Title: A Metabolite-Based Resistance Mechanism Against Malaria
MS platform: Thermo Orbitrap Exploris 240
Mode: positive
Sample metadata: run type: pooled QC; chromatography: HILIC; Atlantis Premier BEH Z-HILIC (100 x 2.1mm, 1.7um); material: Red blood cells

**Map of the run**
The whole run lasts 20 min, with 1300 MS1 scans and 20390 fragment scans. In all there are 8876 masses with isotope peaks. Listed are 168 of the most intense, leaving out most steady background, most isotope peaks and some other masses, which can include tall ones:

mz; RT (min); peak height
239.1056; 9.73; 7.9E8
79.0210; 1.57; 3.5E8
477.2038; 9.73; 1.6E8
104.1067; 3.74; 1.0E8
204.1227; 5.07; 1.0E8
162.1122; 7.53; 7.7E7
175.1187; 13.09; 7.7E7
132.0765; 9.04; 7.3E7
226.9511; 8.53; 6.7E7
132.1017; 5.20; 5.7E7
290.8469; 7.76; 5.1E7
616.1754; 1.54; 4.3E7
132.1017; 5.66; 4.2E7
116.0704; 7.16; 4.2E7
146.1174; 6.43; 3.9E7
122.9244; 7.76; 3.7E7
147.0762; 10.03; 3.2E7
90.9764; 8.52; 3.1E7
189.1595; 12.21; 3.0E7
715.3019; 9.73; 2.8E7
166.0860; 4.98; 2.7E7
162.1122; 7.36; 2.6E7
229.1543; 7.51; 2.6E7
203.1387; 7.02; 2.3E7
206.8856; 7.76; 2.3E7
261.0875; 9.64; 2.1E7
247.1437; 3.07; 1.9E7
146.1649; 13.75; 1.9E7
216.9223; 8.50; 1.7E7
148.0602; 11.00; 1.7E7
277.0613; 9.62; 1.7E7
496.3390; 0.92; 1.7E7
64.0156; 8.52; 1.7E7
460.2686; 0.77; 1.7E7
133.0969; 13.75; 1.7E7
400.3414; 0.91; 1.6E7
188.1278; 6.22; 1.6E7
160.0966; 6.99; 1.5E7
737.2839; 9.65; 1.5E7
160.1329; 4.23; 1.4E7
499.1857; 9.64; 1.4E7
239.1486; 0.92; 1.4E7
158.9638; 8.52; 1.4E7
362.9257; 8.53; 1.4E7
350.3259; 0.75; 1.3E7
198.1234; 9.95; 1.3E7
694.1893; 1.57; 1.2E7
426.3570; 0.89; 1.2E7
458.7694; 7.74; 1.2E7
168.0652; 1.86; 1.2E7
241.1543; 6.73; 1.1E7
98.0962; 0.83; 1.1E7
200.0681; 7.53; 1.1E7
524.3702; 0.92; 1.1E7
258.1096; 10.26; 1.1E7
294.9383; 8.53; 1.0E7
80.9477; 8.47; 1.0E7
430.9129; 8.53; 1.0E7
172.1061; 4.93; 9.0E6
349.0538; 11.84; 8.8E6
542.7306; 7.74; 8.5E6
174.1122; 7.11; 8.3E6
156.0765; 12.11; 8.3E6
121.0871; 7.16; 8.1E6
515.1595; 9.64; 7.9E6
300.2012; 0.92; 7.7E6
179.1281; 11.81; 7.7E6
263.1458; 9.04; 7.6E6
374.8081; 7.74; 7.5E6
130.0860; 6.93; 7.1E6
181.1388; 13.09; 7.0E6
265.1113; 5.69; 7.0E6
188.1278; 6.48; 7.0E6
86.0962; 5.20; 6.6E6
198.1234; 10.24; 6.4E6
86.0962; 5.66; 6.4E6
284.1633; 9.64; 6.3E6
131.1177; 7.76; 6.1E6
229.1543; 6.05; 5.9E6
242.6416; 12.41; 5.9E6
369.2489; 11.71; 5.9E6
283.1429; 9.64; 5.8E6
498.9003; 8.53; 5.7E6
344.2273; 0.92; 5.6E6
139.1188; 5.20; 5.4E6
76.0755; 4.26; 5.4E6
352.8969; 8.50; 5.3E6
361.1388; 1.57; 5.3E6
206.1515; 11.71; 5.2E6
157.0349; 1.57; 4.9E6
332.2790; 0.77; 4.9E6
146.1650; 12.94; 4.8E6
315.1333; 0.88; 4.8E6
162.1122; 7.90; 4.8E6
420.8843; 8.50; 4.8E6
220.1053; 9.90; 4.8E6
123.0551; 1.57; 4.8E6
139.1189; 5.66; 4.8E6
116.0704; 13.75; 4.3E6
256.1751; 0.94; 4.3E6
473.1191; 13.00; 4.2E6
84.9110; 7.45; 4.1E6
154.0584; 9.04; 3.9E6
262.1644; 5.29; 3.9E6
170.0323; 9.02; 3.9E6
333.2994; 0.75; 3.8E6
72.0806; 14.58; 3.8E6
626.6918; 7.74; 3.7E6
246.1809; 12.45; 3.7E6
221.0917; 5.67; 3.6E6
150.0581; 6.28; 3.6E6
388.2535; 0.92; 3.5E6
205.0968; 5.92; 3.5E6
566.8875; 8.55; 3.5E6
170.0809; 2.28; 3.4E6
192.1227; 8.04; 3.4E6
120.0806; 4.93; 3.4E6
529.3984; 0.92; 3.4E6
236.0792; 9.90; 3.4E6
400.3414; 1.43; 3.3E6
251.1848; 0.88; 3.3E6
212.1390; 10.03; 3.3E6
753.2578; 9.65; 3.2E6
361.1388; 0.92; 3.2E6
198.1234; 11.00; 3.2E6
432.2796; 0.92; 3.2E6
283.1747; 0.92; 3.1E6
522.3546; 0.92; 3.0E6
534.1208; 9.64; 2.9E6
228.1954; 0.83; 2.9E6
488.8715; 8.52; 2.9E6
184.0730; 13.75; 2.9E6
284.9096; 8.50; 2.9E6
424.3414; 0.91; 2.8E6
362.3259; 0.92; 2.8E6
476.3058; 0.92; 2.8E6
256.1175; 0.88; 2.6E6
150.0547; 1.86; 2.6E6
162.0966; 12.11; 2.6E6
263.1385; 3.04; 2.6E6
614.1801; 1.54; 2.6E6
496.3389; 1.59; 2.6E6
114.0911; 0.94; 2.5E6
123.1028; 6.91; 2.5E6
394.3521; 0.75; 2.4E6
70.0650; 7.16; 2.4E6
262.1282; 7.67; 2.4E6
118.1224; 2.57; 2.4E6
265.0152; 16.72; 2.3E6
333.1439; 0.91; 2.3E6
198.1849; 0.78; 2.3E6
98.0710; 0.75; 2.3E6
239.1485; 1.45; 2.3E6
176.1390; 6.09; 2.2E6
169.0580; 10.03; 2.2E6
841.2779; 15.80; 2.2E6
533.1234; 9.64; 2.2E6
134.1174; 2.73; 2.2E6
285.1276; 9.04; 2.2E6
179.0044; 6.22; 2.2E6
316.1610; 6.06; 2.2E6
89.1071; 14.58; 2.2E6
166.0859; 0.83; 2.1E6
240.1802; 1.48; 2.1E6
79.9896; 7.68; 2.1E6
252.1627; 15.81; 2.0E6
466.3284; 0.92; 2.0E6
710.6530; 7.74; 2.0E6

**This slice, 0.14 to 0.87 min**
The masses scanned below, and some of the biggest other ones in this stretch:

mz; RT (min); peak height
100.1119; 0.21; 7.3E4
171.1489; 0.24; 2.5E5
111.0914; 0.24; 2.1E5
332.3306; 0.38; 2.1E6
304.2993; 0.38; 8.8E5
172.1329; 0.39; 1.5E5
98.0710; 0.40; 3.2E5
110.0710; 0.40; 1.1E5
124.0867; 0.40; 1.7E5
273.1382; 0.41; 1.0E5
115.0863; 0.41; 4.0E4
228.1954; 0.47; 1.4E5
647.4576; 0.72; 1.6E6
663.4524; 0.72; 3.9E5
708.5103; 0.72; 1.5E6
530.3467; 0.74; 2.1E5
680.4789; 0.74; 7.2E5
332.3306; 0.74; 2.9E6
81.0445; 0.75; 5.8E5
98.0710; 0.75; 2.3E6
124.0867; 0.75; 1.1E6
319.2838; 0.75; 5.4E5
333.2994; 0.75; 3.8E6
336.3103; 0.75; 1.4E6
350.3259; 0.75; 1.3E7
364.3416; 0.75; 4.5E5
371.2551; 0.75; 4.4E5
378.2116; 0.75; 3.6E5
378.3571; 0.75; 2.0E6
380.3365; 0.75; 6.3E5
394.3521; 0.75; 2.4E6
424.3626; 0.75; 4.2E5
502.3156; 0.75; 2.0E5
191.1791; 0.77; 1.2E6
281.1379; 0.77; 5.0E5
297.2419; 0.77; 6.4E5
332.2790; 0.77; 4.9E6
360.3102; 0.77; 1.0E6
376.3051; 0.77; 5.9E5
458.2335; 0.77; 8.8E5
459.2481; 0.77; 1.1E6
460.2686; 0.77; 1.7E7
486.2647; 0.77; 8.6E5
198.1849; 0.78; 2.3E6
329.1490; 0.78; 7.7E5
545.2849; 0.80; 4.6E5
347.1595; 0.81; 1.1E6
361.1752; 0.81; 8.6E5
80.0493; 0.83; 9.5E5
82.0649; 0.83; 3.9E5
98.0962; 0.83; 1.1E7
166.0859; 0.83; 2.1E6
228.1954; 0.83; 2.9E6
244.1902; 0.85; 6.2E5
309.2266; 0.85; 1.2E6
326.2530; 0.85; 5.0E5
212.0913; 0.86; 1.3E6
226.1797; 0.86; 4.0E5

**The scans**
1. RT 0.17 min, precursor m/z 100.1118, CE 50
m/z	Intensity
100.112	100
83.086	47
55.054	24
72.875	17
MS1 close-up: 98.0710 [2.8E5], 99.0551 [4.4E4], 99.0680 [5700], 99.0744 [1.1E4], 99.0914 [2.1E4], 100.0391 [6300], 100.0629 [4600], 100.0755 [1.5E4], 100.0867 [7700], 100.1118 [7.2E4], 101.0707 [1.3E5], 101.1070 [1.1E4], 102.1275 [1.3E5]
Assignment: Ion formula C6H14N+; adduct and structure open. Confidence 1.00.
Peak assignments: 100.112 precursor; 83.086 C6H11+ (loss of NH3); 55.054 C4H7+ (loss of C2H7N)

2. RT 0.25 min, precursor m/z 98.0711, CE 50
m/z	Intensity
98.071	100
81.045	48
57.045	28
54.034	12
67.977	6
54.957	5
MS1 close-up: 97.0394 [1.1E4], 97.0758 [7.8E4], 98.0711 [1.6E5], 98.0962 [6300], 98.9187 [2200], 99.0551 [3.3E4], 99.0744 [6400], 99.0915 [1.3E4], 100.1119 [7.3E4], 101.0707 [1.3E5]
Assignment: Ion formula C4H8N3+; adduct and structure open. Confidence 1.00.
Peak assignments: 98.071 precursor; 81.045 C4H5N2+ (loss of NH3); 57.045 C2H5N2+ (loss of C2H3N); 54.034 C3H4N+ (loss of CH4N2)

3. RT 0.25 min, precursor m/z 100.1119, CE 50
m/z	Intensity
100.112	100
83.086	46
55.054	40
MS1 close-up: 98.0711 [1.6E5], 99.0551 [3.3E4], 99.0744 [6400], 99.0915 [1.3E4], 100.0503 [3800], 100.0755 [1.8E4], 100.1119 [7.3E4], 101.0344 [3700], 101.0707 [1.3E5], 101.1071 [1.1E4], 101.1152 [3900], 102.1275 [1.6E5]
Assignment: Ion formula C6H14N+; adduct and structure open. Confidence 1.00.
Peak assignments: 100.112 precursor; 83.086 C6H11+ (loss of NH3); 55.054 C4H7+ (loss of C2H7N)

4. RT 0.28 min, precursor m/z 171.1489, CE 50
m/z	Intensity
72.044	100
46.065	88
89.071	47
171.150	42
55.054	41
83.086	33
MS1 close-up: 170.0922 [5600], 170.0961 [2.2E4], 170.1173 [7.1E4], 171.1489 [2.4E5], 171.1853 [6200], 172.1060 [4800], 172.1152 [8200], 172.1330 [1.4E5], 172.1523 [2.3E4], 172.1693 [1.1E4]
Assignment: [M+H]+ of C9H18N2O: 3-Cyclohexyl-1,1-dimethylurea, CN(C)C(=O)NC1CCCCC1. Confidence 0.92. Class: Organic carbonic acids and derivatives.
Peak assignments: 171.150 precursor; 89.071 C3H9N2O+ (loss of C6H10); 83.086 C6H11+ from *C1CCCCC1; 72.044 C3H6NO+ (loss of C6H13N); 55.054 C4H7+; 46.065 C2H8N+
Possible structures for C9H18N2O [M+H]+ (probability): 3-Cyclohexyl-1,1-dimethylurea, CN(C)C(=O)NC1CCCCC1 0.92; other 0.08

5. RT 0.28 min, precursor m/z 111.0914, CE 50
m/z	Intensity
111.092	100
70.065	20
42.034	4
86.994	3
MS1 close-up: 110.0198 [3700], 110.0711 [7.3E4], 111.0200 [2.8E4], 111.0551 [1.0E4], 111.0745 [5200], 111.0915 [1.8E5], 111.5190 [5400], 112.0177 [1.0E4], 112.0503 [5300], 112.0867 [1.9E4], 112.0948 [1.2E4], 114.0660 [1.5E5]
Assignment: Ion formula C6H11N2+; adduct and structure open. Confidence 0.99.
Peak assignments: 111.092 precursor; 70.065 C4H8N+ (loss of C2H3N); 42.034 C2H4N+ (loss of C4H7N)

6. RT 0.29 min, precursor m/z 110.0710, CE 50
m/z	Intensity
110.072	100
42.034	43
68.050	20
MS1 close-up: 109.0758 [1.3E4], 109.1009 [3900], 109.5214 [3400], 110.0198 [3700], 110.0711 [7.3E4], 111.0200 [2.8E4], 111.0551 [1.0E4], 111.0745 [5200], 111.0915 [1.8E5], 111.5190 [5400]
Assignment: Ion formula C5H8N3+; adduct and structure open. Confidence 0.96.
Peak assignments: 110.072 precursor; 68.050 C4H6N+ (loss of CH2N2); 42.034 C2H4N+ (loss of C3H4N2)

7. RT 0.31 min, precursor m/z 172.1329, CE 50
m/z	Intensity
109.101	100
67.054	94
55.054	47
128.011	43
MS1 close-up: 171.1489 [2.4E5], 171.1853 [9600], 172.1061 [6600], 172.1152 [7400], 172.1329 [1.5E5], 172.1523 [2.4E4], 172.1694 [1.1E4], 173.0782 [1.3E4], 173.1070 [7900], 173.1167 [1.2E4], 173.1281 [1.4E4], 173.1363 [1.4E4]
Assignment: Ion formula C9H18NO2+; adduct and structure open. Confidence 1.00.
Peak assignments: 109.101 C8H13+ (loss of CH5NO2); 67.054 C5H7+; 55.054 C4H7+

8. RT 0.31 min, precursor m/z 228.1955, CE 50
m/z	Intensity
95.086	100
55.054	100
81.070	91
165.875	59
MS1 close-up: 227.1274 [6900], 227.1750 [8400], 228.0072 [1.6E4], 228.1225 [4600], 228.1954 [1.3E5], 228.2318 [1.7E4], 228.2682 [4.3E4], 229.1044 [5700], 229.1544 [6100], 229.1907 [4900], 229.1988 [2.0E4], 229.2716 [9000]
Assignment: Ion formula C13H26NO2+; adduct and structure open. Confidence 1.00.
Peak assignments: 95.086 C7H11+; 81.070 C6H9+; 55.054 C4H7+

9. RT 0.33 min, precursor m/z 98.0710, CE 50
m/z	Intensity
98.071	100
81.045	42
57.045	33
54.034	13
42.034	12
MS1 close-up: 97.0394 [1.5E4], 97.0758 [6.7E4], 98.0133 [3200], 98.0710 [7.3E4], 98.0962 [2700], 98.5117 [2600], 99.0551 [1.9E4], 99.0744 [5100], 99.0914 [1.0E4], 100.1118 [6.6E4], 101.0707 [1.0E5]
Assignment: Ion formula C4H8N3+; adduct and structure open. Confidence 1.00.
Peak assignments: 98.071 precursor; 81.045 C4H5N2+ (loss of NH3); 57.045 C2H5N2+ (loss of C2H3N); 54.034 C3H4N+ (loss of CH4N2); 42.034 C2H4N+ (loss of C2H4N2)

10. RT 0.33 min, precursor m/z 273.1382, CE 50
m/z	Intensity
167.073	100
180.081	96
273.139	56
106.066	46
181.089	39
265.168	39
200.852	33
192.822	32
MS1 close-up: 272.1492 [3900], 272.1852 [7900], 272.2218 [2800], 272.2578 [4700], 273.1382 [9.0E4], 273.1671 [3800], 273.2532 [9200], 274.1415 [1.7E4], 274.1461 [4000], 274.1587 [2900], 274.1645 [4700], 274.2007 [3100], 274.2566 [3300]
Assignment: Ion formula C19H17N2+; adduct and structure open. Confidence 0.99.
Peak assignments: 273.139 precursor; 181.089 C13H11N+•; 180.081 C13H10N+ (loss of C6H7N); 167.073 C12H9N+•
Possible structures for C19H16N2 [M+H]+ (probability): 9-(2-pyridin-2-ylethyl)carbazole, c1ccc(CCn2c3ccccc3c3ccccc32)nc1 0.08; 9-(2-pyridin-4-ylethyl)carbazole, c1ccc2c(c1)c1ccccc1n2CCc1ccncc1 0.06; other 0.86

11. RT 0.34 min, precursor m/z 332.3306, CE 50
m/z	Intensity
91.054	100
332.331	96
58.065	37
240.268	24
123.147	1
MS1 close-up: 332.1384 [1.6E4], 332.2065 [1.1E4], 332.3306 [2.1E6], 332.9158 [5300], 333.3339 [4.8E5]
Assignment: [M]+ of C23H42N: Benzyl-dimethyl-tetradecylammonium, CCCCCCCCCCCCCC[N+](C)(C)Cc1ccccc1, or an isomer much like it. Confidence 0.97. Class: Benzene and substituted derivatives.
Peak assignments: 332.331 precursor; 240.268 C16H34N+ (loss of C7H8); 91.054 C7H7+; 58.065 C3H8N+

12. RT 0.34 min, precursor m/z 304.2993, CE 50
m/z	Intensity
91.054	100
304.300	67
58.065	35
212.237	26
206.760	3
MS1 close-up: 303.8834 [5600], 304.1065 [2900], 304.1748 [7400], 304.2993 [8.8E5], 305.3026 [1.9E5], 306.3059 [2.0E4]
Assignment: [M]+ of C21H38N: Benzododecinium, CCCCCCCCCCCC[N+](C)(C)Cc1ccccc1, or an isomer much like it. Confidence 0.97. Class: Benzene and substituted derivatives.
Peak assignments: 304.300 precursor; 212.237 C14H30N+ (loss of C7H8); 91.054 C7H7+; 58.065 C3H8N+

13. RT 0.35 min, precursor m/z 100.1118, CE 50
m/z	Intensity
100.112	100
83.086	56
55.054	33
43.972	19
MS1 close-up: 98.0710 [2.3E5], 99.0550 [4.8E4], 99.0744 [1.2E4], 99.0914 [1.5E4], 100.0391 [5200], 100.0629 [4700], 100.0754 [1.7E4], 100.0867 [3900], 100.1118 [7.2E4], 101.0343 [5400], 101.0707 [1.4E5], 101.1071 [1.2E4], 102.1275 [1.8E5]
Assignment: Ion formula C6H14N+; adduct and structure open. Confidence 1.00.
Peak assignments: 100.112 precursor; 83.086 C6H11+ (loss of NH3); 55.054 C4H7+ (loss of C2H7N)

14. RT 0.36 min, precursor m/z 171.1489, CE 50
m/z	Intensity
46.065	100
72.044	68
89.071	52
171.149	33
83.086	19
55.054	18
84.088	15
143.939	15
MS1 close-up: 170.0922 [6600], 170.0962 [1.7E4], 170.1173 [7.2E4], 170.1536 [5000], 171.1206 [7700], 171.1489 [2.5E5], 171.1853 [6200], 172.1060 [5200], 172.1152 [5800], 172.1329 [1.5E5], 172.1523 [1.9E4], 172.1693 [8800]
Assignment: [M+H]+ of C9H18N2O: 3-Cyclohexyl-1,1-dimethylurea, CN(C)C(=O)NC1CCCCC1. Confidence 0.92. Class: Organic carbonic acids and derivatives.
Peak assignments: 171.149 precursor; 89.071 C3H9N2O+ (loss of C6H10); 83.086 C6H11+ from *C1CCCCC1; 72.044 C3H6NO+ (loss of C6H13N); 55.054 C4H7+; 46.065 C2H8N+
Possible structures for C9H18N2O [M+H]+ (probability): 3-Cyclohexyl-1,1-dimethylurea, CN(C)C(=O)NC1CCCCC1 0.92; other 0.08

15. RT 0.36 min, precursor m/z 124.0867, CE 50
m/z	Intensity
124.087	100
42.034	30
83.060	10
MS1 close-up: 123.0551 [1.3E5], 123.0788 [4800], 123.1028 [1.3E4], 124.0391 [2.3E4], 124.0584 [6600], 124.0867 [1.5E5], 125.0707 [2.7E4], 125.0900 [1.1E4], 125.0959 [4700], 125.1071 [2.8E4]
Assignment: Ion formula C6H10N3+; adduct and structure open. Confidence 0.98.
Peak assignments: 124.087 precursor; 83.060 C4H7N2+ (loss of C2H3N); 42.034 C2H4N+ (loss of C4H6N2)

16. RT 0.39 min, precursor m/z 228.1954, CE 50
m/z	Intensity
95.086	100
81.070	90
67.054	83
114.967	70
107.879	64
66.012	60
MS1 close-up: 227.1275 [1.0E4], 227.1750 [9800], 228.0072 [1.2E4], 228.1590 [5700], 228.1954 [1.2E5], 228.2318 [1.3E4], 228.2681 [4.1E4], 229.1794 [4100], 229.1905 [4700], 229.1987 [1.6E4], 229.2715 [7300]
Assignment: Ion formula C13H26NO2+; adduct and structure open. Confidence 1.00.
Peak assignments: 95.086 C7H11+; 81.070 C6H9+; 67.054 C5H7+

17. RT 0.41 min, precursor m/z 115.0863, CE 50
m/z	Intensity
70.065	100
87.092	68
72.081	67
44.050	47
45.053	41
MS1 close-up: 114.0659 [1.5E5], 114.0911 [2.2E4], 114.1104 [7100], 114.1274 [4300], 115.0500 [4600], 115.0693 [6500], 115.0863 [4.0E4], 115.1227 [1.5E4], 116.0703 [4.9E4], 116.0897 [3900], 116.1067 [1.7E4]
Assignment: Ion C5H11N2O+, likely [M+H]+ of C5H10N2O; structure open. Confidence 0.88.
Peak assignments: 87.092 C4H11N2+ (loss of CO); 72.081 C4H10N+ (loss of HNCO); 70.065 C4H8N+ (loss of CH3NO); 44.050 C2H6N+ (loss of C3H5NO)

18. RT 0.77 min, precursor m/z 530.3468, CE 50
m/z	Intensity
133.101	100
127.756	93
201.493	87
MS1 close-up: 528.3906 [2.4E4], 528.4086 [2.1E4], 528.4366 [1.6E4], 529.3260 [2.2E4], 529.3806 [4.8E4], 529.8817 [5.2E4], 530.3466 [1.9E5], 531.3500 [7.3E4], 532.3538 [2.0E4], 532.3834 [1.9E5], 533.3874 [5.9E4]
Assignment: Ion formula probably C31H48NO6+. A better scan would help confirm this. Much of the strong signal is not assigned to this ion.

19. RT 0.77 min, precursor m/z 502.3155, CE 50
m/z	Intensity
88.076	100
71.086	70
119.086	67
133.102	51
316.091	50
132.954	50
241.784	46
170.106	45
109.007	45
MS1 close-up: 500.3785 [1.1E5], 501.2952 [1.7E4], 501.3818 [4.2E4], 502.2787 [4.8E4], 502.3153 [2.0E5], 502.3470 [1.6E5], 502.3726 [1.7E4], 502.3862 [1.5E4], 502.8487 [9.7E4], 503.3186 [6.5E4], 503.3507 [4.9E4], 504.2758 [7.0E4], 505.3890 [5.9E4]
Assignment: Ion formula probably C29H44NO6+. Confidence 0.52. The spectrum may be mixed.
Peak assignments: 133.102 C10H13+; 119.086 C9H11+; 88.076 C4H10NO+; 71.086 C5H11+

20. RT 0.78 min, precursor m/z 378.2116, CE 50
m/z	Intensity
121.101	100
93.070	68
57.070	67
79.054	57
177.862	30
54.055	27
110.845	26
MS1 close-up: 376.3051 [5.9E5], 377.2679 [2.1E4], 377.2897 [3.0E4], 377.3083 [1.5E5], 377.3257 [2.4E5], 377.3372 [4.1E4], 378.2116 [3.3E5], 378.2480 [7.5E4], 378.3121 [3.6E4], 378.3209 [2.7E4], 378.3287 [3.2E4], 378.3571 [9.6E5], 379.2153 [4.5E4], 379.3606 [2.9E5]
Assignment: Ion C17H32NO8+, likely [M+NH4]+ of C17H28O8; structure open. A better scan would help confirm this. Confidence 0.89. The spectrum may be mixed.
Peak assignments: 121.101 C9H13+; 93.070 C7H9+; 79.054 C6H7+; 57.070 C4H9+

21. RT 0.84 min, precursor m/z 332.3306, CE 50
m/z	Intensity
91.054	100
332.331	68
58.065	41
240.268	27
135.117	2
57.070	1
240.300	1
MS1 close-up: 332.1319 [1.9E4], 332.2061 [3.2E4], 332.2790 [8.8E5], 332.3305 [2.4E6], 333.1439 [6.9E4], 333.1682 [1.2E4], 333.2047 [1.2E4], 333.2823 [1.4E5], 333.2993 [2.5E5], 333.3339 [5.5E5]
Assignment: Ion formula C23H42N+; adduct and structure open. Confidence 1.00. Class: Benzene and substituted derivatives.
Peak assignments: 332.331 precursor; 240.268 C16H34N+ (loss of C7H8); 91.054 C7H7+; 58.065 C3H8N+

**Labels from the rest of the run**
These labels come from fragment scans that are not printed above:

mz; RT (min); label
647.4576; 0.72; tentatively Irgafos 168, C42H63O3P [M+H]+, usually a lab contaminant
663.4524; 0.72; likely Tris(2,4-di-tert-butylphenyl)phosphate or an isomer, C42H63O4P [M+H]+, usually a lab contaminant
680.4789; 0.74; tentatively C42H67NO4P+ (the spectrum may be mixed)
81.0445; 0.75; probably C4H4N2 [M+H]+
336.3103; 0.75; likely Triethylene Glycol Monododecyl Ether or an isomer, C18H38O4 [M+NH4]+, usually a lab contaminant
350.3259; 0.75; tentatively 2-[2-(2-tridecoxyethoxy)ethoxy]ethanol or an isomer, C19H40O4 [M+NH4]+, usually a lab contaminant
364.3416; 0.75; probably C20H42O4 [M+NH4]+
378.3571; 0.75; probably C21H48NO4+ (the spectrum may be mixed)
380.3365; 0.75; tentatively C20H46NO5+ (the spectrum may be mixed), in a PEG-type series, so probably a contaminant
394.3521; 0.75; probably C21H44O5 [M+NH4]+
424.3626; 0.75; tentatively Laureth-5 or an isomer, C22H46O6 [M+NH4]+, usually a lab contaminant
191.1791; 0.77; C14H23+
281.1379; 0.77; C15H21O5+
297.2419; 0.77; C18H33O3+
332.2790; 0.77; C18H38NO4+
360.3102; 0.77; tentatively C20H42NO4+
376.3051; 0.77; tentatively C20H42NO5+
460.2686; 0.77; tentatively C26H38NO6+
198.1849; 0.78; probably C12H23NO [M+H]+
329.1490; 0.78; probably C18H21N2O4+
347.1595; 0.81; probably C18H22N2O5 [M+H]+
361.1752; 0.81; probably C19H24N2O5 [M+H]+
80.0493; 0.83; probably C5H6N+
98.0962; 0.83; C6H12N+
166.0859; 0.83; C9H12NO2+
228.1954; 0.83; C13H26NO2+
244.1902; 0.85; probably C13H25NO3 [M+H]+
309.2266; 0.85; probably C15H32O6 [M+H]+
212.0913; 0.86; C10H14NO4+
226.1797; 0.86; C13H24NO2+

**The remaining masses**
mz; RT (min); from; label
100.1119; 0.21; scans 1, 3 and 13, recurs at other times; C6H14N+ (perhaps background, or a peak's tail)
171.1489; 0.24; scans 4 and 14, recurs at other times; 3-Cyclohexyl-1,1-dimethylurea, C9H18N2O [M+H]+ (perhaps background, or a peak's tail)
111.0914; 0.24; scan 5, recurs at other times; C6H11N2+ (perhaps background, or a peak's tail)
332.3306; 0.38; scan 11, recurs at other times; Benzyl-dimethyl-tetradecylammonium or an isomer, C23H42N [M]+, usually a lab contaminant (perhaps background, or a peak's tail)
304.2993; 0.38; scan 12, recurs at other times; Benzododecinium or an isomer, C21H38N [M]+, usually a lab contaminant (perhaps background, or a peak's tail)
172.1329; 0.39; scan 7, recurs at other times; C9H18NO2+ (perhaps background, or a peak's tail)
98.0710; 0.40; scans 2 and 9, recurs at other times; C4H8N3+ (perhaps background, or a peak's tail)
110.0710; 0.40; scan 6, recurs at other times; C5H8N3+ (perhaps background, or a peak's tail)
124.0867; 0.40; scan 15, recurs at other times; C6H10N3+ (perhaps background, or a peak's tail)
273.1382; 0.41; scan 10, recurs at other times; C19H17N2+ (perhaps background, or a peak's tail)
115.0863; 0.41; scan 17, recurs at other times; probably C5H10N2O [M+H]+ (perhaps background, or a peak's tail)
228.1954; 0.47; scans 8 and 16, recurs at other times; C13H26NO2+ (perhaps background, or a peak's tail)
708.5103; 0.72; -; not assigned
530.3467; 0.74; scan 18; tentatively C31H48NO6+ (the spectrum may be mixed)
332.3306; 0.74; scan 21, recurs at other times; C23H42N+ (perhaps background, or a peak's tail)
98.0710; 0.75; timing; probably [M+NH4]+ of the molecule that gives 81.0445 (C4H4N2)
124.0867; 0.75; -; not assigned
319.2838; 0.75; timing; probably [M+H]+ of the molecule that gives 336.3103 (likely Triethylene Glycol Monododecyl Ether or an isomer), usually a lab contaminant
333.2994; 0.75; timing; probably [M+H]+ of the molecule that gives 350.3259 (tentatively 2-[2-(2-tridecoxyethoxy)ethoxy]ethanol or an isomer), usually a lab contaminant
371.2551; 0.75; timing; probably [M+K]+ of the molecule that gives 350.3259 (tentatively 2-[2-(2-tridecoxyethoxy)ethoxy]ethanol or an isomer), usually a lab contaminant
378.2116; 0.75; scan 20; probably C17H28O8 [M+NH4]+ (the spectrum may be mixed)
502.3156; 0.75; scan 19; tentatively C29H44NO6+ (the spectrum may be mixed)
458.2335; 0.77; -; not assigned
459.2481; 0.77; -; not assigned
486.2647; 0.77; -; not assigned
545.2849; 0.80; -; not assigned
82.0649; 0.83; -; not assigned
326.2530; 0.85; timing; probably [M+NH4]+ of the molecule that gives 309.2266 (C15H32O6)

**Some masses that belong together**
- At 0.75 min, 2 masses probably come from one molecule, likely Triethylene Glycol Monododecyl Ether or an isomer (C18H38O4), usually a lab contaminant: 336.3103 [M+NH4]+ and 319.2838 [M+H]+.
- At 0.75 min, 3 masses probably come from one molecule, tentatively 2-[2-(2-tridecoxyethoxy)ethoxy]ethanol or an isomer (C19H40O4), usually a lab contaminant: 350.3259 [M+NH4]+, 333.2994 [M+H]+ and 371.2551 [M+K]+.
- At 0.75 min, 2 masses probably come from one molecule, C4H4N2: 81.0445 [M+H]+ and 98.0710 [M+NH4]+.
- At 0.85 min, 2 masses probably come from one molecule, C15H32O6: 309.2266 [M+H]+ and 326.2530 [M+NH4]+.